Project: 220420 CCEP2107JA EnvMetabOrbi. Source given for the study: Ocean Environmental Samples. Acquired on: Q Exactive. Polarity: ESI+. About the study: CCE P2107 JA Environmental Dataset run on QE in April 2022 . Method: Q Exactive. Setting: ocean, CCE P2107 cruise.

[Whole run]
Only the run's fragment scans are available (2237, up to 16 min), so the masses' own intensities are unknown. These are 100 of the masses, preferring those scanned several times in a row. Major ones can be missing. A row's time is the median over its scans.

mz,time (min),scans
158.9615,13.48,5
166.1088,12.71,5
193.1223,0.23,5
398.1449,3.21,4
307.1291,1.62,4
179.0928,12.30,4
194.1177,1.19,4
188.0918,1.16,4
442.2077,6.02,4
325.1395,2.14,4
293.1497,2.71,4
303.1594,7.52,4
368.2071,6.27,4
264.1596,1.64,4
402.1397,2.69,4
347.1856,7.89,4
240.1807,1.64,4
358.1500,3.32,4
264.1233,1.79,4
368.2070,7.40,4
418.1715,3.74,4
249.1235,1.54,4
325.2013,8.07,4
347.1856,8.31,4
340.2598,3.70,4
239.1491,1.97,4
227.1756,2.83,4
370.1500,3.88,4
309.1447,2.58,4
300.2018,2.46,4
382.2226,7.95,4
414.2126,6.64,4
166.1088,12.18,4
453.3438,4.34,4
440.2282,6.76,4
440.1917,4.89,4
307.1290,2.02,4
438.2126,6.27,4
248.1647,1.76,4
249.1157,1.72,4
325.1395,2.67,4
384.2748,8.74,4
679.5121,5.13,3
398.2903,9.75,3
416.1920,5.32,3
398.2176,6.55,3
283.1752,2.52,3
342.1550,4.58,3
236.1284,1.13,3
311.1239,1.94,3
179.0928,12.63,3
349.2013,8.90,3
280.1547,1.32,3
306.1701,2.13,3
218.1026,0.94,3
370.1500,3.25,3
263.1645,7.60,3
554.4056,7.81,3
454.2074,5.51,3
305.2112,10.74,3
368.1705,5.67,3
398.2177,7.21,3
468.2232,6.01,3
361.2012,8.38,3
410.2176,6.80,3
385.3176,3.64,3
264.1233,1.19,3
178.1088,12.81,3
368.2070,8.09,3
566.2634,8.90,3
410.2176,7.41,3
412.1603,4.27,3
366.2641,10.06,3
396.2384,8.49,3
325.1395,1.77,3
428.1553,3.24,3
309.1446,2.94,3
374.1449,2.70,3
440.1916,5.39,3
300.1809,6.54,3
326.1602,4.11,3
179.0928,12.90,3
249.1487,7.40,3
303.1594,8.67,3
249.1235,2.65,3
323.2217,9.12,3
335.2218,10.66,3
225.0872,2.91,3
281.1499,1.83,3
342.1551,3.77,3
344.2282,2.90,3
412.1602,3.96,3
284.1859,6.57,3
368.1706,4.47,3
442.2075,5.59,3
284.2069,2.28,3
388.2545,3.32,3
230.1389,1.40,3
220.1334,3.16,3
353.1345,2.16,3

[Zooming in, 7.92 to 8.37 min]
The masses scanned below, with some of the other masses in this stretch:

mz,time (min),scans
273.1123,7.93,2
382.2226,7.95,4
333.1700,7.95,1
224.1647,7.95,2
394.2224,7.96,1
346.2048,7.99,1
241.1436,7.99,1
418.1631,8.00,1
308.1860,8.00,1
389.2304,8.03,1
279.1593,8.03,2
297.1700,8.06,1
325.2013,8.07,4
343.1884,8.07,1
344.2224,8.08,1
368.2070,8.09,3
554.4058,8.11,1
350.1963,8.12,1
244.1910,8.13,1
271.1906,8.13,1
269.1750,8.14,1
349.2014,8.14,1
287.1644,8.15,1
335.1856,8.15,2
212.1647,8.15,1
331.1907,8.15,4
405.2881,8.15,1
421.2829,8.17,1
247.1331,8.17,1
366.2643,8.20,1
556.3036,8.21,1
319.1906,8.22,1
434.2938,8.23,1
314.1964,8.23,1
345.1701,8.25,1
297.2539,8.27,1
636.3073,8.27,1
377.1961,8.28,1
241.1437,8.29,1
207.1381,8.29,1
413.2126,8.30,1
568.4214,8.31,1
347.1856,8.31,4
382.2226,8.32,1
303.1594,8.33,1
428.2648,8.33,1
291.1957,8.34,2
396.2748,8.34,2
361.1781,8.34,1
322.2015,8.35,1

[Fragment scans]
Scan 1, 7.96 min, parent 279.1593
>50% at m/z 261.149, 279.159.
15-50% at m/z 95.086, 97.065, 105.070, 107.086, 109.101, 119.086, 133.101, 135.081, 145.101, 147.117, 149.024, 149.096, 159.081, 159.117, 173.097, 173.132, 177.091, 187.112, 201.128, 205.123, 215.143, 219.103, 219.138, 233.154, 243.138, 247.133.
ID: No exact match. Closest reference: parthenolide, C=C1C(=O)OC2C1CCC(C)=CCCC1(C)OC21 ([M+H]+ 249.1485), shifted by +30.0106 (+CH2O). 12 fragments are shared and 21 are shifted. Likely C16H22O4, observed as [M+H]+. The link is tentative.
Annotated peaks:
  95.086 C7H11+
  97.065 C6H9O+
  105.070 C8H9+
  107.086 C8H11+
  109.101 C8H13+
  119.086 C9H11+
  147.117 C11H15+
  149.096 C10H13O+
  159.081 C11H11O+
  159.117 C12H15+
  173.097 C12H13O+
  177.091 C11H13O2+
  187.112 C13H15O+
  201.128 C14H17O+
  205.123 C13H17O2+
  215.143 C15H19O+
  219.103 C13H15O3+
  219.138 C14H19O2+
  233.154 C15H21O2+
  243.138 C16H19O2+
  261.149 C16H21O3+
  279.159 precursor

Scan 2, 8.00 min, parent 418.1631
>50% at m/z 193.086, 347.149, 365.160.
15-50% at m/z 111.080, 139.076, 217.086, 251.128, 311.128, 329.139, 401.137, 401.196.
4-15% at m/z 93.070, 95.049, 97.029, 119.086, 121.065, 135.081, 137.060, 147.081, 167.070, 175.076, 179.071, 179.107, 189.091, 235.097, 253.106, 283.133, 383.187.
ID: Ion formula C19H29ClNO7+; adduct and structure open. Confidence 0.91.
Annotated peaks:
  93.070 C7H9+
  95.049 C6H7O+
  97.029 C5H5O2+
  111.080 C7H11O+
  119.086 C9H11+
  121.065 C8H9O+
  137.060 C8H9O2+
  139.076 C8H11O2+
  147.081 C10H11O+
  167.070 C9H11O3+
  175.076 C11H11O2+
  179.071 C10H11O3+
  179.107 C11H15O2+
  189.091 C12H13O2+
  193.086 C11H13O3+
  217.086 C13H13O3+
  235.097 C13H15O4+
  251.128 C14H19O4+
  283.133 C18H19O3+
  311.128 C16H22ClNO3+•
  329.139 C16H24ClNO4+•
  347.149 C16H26ClNO5+•
  401.137 C19H26ClO7+

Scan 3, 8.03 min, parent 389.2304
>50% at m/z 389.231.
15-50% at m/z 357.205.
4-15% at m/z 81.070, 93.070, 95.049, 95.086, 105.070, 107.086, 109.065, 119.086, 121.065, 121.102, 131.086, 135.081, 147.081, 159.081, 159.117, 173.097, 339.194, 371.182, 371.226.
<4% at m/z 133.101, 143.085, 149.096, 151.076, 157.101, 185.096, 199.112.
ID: Best ion formula, uncertain: C21H34NaO5+. Confidence 0.52.
Annotated peaks:
  81.070 C6H9+
  93.070 C7H9+
  95.049 C6H7O+
  95.086 C7H11+
  105.070 C8H9+
  107.086 C8H11+
  109.065 C7H9O+
  119.086 C9H11+
  121.065 C8H9O+
  131.086 C10H11+
  143.085 C11H11+
  147.081 C10H11O+
  149.096 C10H13O+
  151.076 C9H11O2+
  157.101 C12H13+
  159.081 C11H11O+
  159.117 C12H15+
  173.097 C12H13O+
  185.096 C13H13O+
  199.112 C14H15O+
  357.205 C20H30NaO4+
  389.231 precursor

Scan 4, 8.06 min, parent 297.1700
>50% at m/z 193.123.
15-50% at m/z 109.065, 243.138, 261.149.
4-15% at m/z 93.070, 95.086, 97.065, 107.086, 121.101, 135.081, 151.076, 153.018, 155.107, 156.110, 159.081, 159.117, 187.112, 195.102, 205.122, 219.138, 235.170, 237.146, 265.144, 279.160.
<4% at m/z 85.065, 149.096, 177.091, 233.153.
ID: Ion C16H25O5+, likely [M+H]+ of C16H24O5; structure open. Confidence 0.70.
Annotated peaks:
  93.070 C7H9+
  95.086 C7H11+
  97.065 C6H9O+
  107.086 C8H11+
  109.065 C7H9O+
  151.076 C9H11O2+
  153.018 C7H5O4+
  155.107 C9H15O2+
  159.081 C11H11O+
  159.117 C12H15+
  187.112 C13H15O+
  193.123 C12H17O2+
  195.102 C11H15O3+
  205.122 C13H17O2+
  219.138 C14H19O2+
  235.170 C15H23O2+
  243.138 C16H19O2+
  261.149 C16H21O3+
  265.144 C15H21O4+
  279.160 C16H23O4+

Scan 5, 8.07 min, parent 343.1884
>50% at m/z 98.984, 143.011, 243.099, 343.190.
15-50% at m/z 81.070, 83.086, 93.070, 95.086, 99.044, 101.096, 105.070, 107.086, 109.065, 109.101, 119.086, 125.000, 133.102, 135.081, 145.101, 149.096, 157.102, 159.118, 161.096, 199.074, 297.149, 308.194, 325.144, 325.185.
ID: Ion C14H32O7P+, likely [M+H]+ of C14H31O7P; structure open. This scan alone may not settle the call. Confidence 0.71.
Candidates for C14H31O7P [M+H]+, with the chance of each:
  bis(2-butoxyethyl) 2-hydroxyethyl phosphate, CCCCOCCOP(=O)(OCCO)OCCOCCCC (0.13)
  something else (0.87)
Annotated peaks:
  81.070 C6H9+
  83.086 C6H11+
  93.070 C7H9+
  95.086 C7H11+
  98.984 H4O4P+
  99.044 C5H7O2+
  101.096 C6H13O+
  105.070 C8H9+
  107.086 C8H11+
  109.065 C7H9O+
  109.101 C8H13+
  119.086 C9H11+
  125.000 C2H6O4P+
  143.011 C2H8O5P+
  149.096 C10H13O+
  157.102 C12H13+
  159.118 C12H15+
  161.096 C11H13O+
  199.074 C6H16O5P+
  243.099 C8H20O6P+
  343.190 precursor

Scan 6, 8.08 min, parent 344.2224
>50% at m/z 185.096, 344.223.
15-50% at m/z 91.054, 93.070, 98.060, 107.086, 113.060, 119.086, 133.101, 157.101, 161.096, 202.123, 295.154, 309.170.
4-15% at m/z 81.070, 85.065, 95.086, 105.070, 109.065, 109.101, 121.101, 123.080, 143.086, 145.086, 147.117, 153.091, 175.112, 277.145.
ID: Ion formula C21H30NO3+; adduct and structure open. Confidence 0.91.
Annotated peaks:
  81.070 C6H9+
  85.065 C5H9O+
  91.054 C7H7+
  93.070 C7H9+
  95.086 C7H11+
  98.060 C5H8NO+
  105.070 C8H9+
  107.086 C8H11+
  109.065 C7H9O+
  109.101 C8H13+
  113.060 C6H9O2+
  119.086 C9H11+
  123.080 C8H11O+
  143.086 C11H11+
  147.117 C11H15+
  153.091 C9H13O2+
  157.101 C12H13+
  161.096 C11H13O+
  175.112 C12H15O+
  185.096 C13H13O+
  202.123 C13H16NO+
  344.223 precursor

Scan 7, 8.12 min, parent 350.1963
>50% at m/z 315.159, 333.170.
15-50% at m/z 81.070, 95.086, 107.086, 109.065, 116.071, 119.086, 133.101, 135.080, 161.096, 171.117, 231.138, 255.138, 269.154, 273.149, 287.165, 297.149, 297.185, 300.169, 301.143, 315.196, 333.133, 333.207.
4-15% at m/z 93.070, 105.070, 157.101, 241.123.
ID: Ion formula C19H28NO5+; adduct and structure open. Confidence 1.00.
Annotated peaks:
  81.070 C6H9+
  93.070 C7H9+
  95.086 C7H11+
  105.070 C8H9+
  107.086 C8H11+
  109.065 C7H9O+
  119.086 C9H11+
  157.101 C12H13+
  161.096 C11H13O+
  171.117 C13H15+
  231.138 C15H19O2+
  241.123 C16H17O2+
  255.138 C17H19O2+
  269.154 C18H21O2+
  273.149 C17H21O3+
  287.165 C18H23O3+
  297.149 C19H21O3+
  301.143 C18H21O4+
  315.159 C19H23O4+
  333.170 C19H25O5+

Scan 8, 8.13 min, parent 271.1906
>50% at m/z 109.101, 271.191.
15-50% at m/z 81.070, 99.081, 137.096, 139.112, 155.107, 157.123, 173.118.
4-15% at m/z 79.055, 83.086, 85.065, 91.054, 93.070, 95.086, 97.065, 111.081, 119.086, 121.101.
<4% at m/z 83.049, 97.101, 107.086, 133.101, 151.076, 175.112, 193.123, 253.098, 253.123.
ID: Ion formula C15H27O4+; adduct and structure open. Confidence 0.99.
Annotated peaks:
  79.055 C6H7+
  81.070 C6H9+
  83.086 C6H11+
  85.065 C5H9O+
  91.054 C7H7+
  93.070 C7H9+
  95.086 C7H11+
  97.065 C6H9O+
  99.081 C6H11O+
  109.101 C8H13+
  111.081 C7H11O+
  119.086 C9H11+
  137.096 C9H13O+
  139.112 C9H15O+
  155.107 C9H15O2+
  157.123 C9H17O2+
  173.118 C9H17O3+
  271.191 precursor

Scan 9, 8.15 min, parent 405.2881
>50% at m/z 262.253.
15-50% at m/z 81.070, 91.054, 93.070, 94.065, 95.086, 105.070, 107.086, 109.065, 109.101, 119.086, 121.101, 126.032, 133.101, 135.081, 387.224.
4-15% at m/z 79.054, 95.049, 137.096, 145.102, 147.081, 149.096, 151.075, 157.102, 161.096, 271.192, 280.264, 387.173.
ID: Small ions: 157.102 C12H13+, 149.096 C10H13O+, 137.096 C9H13O+, 119.086 C9H11+, 109.101 C8H13+, 109.065 C7H9O+, 107.086 C8H11+, 105.070 C8H9+, 95.086 C7H11+, 95.049 C6H7O+, 94.065 C6H8N+, 93.070 C7H9+, 91.054 C7H7+, 81.070 C6H9+, 79.054 C6H7+. Commonly read as 91.054 (benzyl or tropylium), though other structures fit. Formula: undetermined. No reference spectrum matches.

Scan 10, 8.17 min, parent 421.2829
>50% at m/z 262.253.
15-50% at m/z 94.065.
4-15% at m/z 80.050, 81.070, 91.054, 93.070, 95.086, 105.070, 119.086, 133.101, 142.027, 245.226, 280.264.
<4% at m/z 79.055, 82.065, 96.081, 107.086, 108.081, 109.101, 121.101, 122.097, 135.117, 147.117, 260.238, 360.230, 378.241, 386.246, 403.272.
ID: Ion C20H42N2O5P+, likely [M+H]+ of C20H41N2O5P; structure open. Confidence 0.98. Class: Organic phosphoric acids and derivatives.
Candidates for C20H41N2O5P [M+H]+, with the chance of each:
  CCCCCCCCCC=CCCC=CC(O)C(N)COP(=O)(O)OCCN (in silico) (0.16)
  something else (0.84)
Annotated peaks:
  80.050 C5H6N+
  81.070 C6H9+
  91.054 C7H7+
  93.070 C7H9+
  94.065 C6H8N+
  95.086 C7H11+
  105.070 C8H9+
  119.086 C9H11+
  142.027 C2H9NO4P+
  245.226 C18H29+
  262.253 C18H32N+
  280.264 C18H34NO+

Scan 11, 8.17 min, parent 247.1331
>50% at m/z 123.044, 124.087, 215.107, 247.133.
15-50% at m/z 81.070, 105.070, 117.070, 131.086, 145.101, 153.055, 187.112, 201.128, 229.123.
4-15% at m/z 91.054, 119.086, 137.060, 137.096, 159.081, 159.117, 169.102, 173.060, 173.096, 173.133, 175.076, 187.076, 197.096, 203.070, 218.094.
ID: Ion formula C15H19O3+; adduct and structure open. Confidence 1.00.
Annotated peaks:
  81.070 C6H9+
  91.054 C7H7+
  105.070 C8H9+
  117.070 C9H9+
  119.086 C9H11+
  123.044 C7H7O2+
  131.086 C10H11+
  137.060 C8H9O2+
  137.096 C9H13O+
  153.055 C8H9O3+
  159.081 C11H11O+
  159.117 C12H15+
  169.102 C13H13+
  173.060 C11H9O2+
  173.096 C12H13O+
  173.133 C13H17+
  175.076 C11H11O2+
  187.076 C12H11O2+
  187.112 C13H15O+
  197.096 C14H13O+
  201.128 C14H17O+
  203.070 C12H11O3+
  215.107 C14H15O2+
  218.094 C13H14O3+•
  229.123 C15H17O2+
  247.133 precursor

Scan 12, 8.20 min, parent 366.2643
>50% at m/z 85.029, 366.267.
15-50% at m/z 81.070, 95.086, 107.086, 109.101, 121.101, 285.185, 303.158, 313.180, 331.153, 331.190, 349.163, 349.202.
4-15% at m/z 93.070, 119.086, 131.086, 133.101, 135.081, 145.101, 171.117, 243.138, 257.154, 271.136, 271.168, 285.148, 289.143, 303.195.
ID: Small ions: 131.086 C10H11+, 119.086 C9H11+, 109.101 C8H13+, 107.086 C8H11+, 95.086 C7H11+, 93.070 C7H9+, 85.029 C4H5O2+, 81.070 C6H9+. Formula: undetermined. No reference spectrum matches.

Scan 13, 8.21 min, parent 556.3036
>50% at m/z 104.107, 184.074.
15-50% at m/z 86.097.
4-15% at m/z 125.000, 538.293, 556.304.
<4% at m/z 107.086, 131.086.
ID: Ion C28H47NO8P+, likely [M+H]+ of C28H46NO8P; structure open. Confidence 0.74. Class: Glycerophospholipids.
Annotated peaks:
  86.097 C5H12N+
  104.107 C5H14NO+
  125.000 C2H6O4P+
  184.074 C5H15NO4P+
  538.293 C28H45NO7P+
  556.304 precursor

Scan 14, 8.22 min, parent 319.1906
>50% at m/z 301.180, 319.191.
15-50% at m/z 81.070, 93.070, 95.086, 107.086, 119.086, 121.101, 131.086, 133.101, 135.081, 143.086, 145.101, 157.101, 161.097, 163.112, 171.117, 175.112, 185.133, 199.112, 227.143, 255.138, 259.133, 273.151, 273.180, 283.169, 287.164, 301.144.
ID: Ion formula C19H27O4+; adduct and structure open. Confidence 1.00.
Annotated peaks:
  81.070 C6H9+
  93.070 C7H9+
  95.086 C7H11+
  107.086 C8H11+
  119.086 C9H11+
  131.086 C10H11+
  143.086 C11H11+
  157.101 C12H13+
  161.097 C11H13O+
  163.112 C11H15O+
  171.117 C13H15+
  175.112 C12H15O+
  185.133 C14H17+
  199.112 C14H15O+
  227.143 C16H19O+
  255.138 C17H19O2+
  259.133 C16H19O3+
  283.169 C19H23O2+
  287.164 C18H23O3+
  301.180 C19H25O3+
  319.191 precursor

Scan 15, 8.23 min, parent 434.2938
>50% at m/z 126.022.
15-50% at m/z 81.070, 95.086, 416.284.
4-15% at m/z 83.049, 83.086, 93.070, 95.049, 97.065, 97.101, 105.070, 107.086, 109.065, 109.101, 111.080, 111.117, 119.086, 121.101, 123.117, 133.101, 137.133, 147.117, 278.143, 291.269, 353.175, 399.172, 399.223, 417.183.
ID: Tentatively the lipid FA 20:1;O amide of taurine (C22H43NO5S, [M+H]+). Confidence 0.77.
Annotated peaks:
  81.070 C6H9+
  83.049 C5H7O+
  83.086 C6H11+
  93.070 C7H9+
  95.049 C6H7O+
  95.086 C7H11+
  97.065 C6H9O+
  97.101 C7H13+
  105.070 C8H9+
  107.086 C8H11+
  109.065 C7H9O+
  109.101 C8H13+
  111.080 C7H11O+
  111.117 C8H15+
  119.086 C9H11+
  123.117 C9H15+
  126.022 C2H8NO3S+
  137.133 C10H17+
  147.117 C11H15+
  278.143 C12H24NO4S+
  291.269 C20H35O+
  416.284 C22H42NO4S+

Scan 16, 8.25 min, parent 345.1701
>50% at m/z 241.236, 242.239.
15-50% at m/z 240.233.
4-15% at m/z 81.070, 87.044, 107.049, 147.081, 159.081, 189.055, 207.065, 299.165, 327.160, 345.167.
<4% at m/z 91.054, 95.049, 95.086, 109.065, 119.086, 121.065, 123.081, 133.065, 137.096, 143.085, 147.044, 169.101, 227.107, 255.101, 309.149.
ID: Ion formula C20H25O5+; adduct and structure open. This scan alone may not settle the call. Much of the strong signal is not assigned to this ion.

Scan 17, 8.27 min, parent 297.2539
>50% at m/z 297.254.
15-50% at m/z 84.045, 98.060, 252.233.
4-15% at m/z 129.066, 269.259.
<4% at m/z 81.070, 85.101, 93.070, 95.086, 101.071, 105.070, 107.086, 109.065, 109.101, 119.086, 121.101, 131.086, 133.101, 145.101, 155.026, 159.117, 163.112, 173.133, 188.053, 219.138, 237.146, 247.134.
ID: Ion C17H33N2O2+, likely [M+H]+ of C17H32N2O2; structure open. Confidence 0.78.
Annotated peaks:
  84.045 C4H6NO+
  85.101 C6H13+
  98.060 C5H8NO+
  101.071 C4H9N2O+
  107.086 C8H11+
  129.066 C5H9N2O2+
  252.233 C16H30NO+
  269.259 C16H33N2O+
  297.254 precursor

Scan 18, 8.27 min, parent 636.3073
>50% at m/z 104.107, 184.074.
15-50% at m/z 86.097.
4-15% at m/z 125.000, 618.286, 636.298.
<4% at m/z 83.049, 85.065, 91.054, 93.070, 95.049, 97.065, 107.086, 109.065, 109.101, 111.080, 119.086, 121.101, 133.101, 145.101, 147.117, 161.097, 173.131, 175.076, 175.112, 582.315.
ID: Small ions: 104.107 C5H14NO+, 86.097 C5H12N+. Commonly read as 104.107 (choline), though other structures fit. Formula: undetermined. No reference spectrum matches.

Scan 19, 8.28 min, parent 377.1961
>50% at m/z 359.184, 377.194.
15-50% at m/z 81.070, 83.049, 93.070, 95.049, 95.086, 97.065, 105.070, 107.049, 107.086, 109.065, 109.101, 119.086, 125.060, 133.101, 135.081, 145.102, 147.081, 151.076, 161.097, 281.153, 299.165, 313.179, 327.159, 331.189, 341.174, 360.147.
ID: Losses from the precursor: CH2O2 + H2O to 313.179. Small ions: 151.076 C9H11O2+, 125.060 C7H9O2+, 119.086 C9H11+, 109.101 C8H13+, 109.065 C7H9O+, 107.086 C8H11+, 107.049 C7H7O+, 105.070 C8H9+, 97.065 C6H9O+, 95.086 C7H11+, 95.049 C6H7O+, 93.070 C7H9+, 83.049 C5H7O+, 81.070 C6H9+. Formula: undetermined. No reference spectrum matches.

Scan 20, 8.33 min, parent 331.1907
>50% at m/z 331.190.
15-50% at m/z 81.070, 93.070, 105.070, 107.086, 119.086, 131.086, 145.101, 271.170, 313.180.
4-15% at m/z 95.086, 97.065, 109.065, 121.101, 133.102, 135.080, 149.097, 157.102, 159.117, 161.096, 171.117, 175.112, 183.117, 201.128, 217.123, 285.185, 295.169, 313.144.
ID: Ion formula C20H27O4+; adduct and structure open. Confidence 1.00.
Annotated peaks:
  81.070 C6H9+
  93.070 C7H9+
  95.086 C7H11+
  97.065 C6H9O+
  105.070 C8H9+
  107.086 C8H11+
  109.065 C7H9O+
  119.086 C9H11+
  131.086 C10H11+
  149.097 C10H13O+
  157.102 C12H13+
  159.117 C12H15+
  161.096 C11H13O+
  171.117 C13H15+
  175.112 C12H15O+
  183.117 C14H15+
  201.128 C14H17O+
  217.123 C14H17O2+
  271.170 C18H23O2+
  285.185 C19H25O2+
  295.169 C20H23O2+
  313.180 C20H25O3+
  331.190 precursor

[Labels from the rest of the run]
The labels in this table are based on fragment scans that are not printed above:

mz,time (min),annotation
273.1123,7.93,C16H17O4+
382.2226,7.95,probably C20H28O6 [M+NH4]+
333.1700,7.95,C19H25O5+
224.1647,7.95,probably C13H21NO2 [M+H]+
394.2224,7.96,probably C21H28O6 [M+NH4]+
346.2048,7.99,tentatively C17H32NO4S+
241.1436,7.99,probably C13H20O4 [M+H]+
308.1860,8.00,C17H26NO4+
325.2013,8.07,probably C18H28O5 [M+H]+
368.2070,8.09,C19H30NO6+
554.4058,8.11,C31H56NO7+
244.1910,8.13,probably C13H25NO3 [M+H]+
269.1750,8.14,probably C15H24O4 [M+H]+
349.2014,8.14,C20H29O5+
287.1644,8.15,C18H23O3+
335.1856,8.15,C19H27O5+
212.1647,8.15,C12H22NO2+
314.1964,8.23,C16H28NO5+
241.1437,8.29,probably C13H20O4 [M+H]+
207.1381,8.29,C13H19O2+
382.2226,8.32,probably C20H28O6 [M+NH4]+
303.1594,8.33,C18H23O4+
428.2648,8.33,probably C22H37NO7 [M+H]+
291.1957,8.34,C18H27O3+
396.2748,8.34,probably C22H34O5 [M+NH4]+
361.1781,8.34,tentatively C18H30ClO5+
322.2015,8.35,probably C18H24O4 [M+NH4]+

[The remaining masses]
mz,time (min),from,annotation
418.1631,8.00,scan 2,C19H29ClNO7+
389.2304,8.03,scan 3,tentatively C21H34NaO5+
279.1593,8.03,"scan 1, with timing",probably [M+H-H2O]+ of the molecule that gives 297.1700 (C16H24O5)
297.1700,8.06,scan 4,probably C16H24O5 [M+H]+
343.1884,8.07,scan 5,probably C14H31O7P [M+H]+
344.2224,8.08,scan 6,C21H30NO3+
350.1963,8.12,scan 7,C19H28NO5+
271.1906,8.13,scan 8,C15H27O4+
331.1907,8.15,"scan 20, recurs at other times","C20H27O4+ (perhaps background, or a peak's tail)"
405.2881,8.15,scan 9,unassigned
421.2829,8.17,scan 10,probably C20H41N2O5P [M+H]+
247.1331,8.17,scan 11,C15H19O3+
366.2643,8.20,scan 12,unassigned
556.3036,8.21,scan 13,probably C28H46NO8P [M+H]+
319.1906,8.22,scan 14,C19H27O4+
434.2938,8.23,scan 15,"tentatively FA 20:1;O amide of taurine, C22H43NO5S [M+H]+"
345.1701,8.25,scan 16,probably C20H25O5+ (the spectrum may be mixed)
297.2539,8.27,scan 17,probably C17H32N2O2 [M+H]+
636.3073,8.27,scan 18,unassigned
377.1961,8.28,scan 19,unassigned
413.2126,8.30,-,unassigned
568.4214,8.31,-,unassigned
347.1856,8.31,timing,probably [M+H-H2O]+ of the molecule that gives 382.2226 (C20H28O6)

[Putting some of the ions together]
- At 8.06 min, 2 masses probably come from one molecule, C16H24O5: 297.1700 [M+H]+ and 279.1593 [M+H-H2O]+.
- At 8.32 min, 2 masses probably come from one molecule, C20H28O6: 382.2226 [M+NH4]+ and 347.1856 [M+H-H2O]+.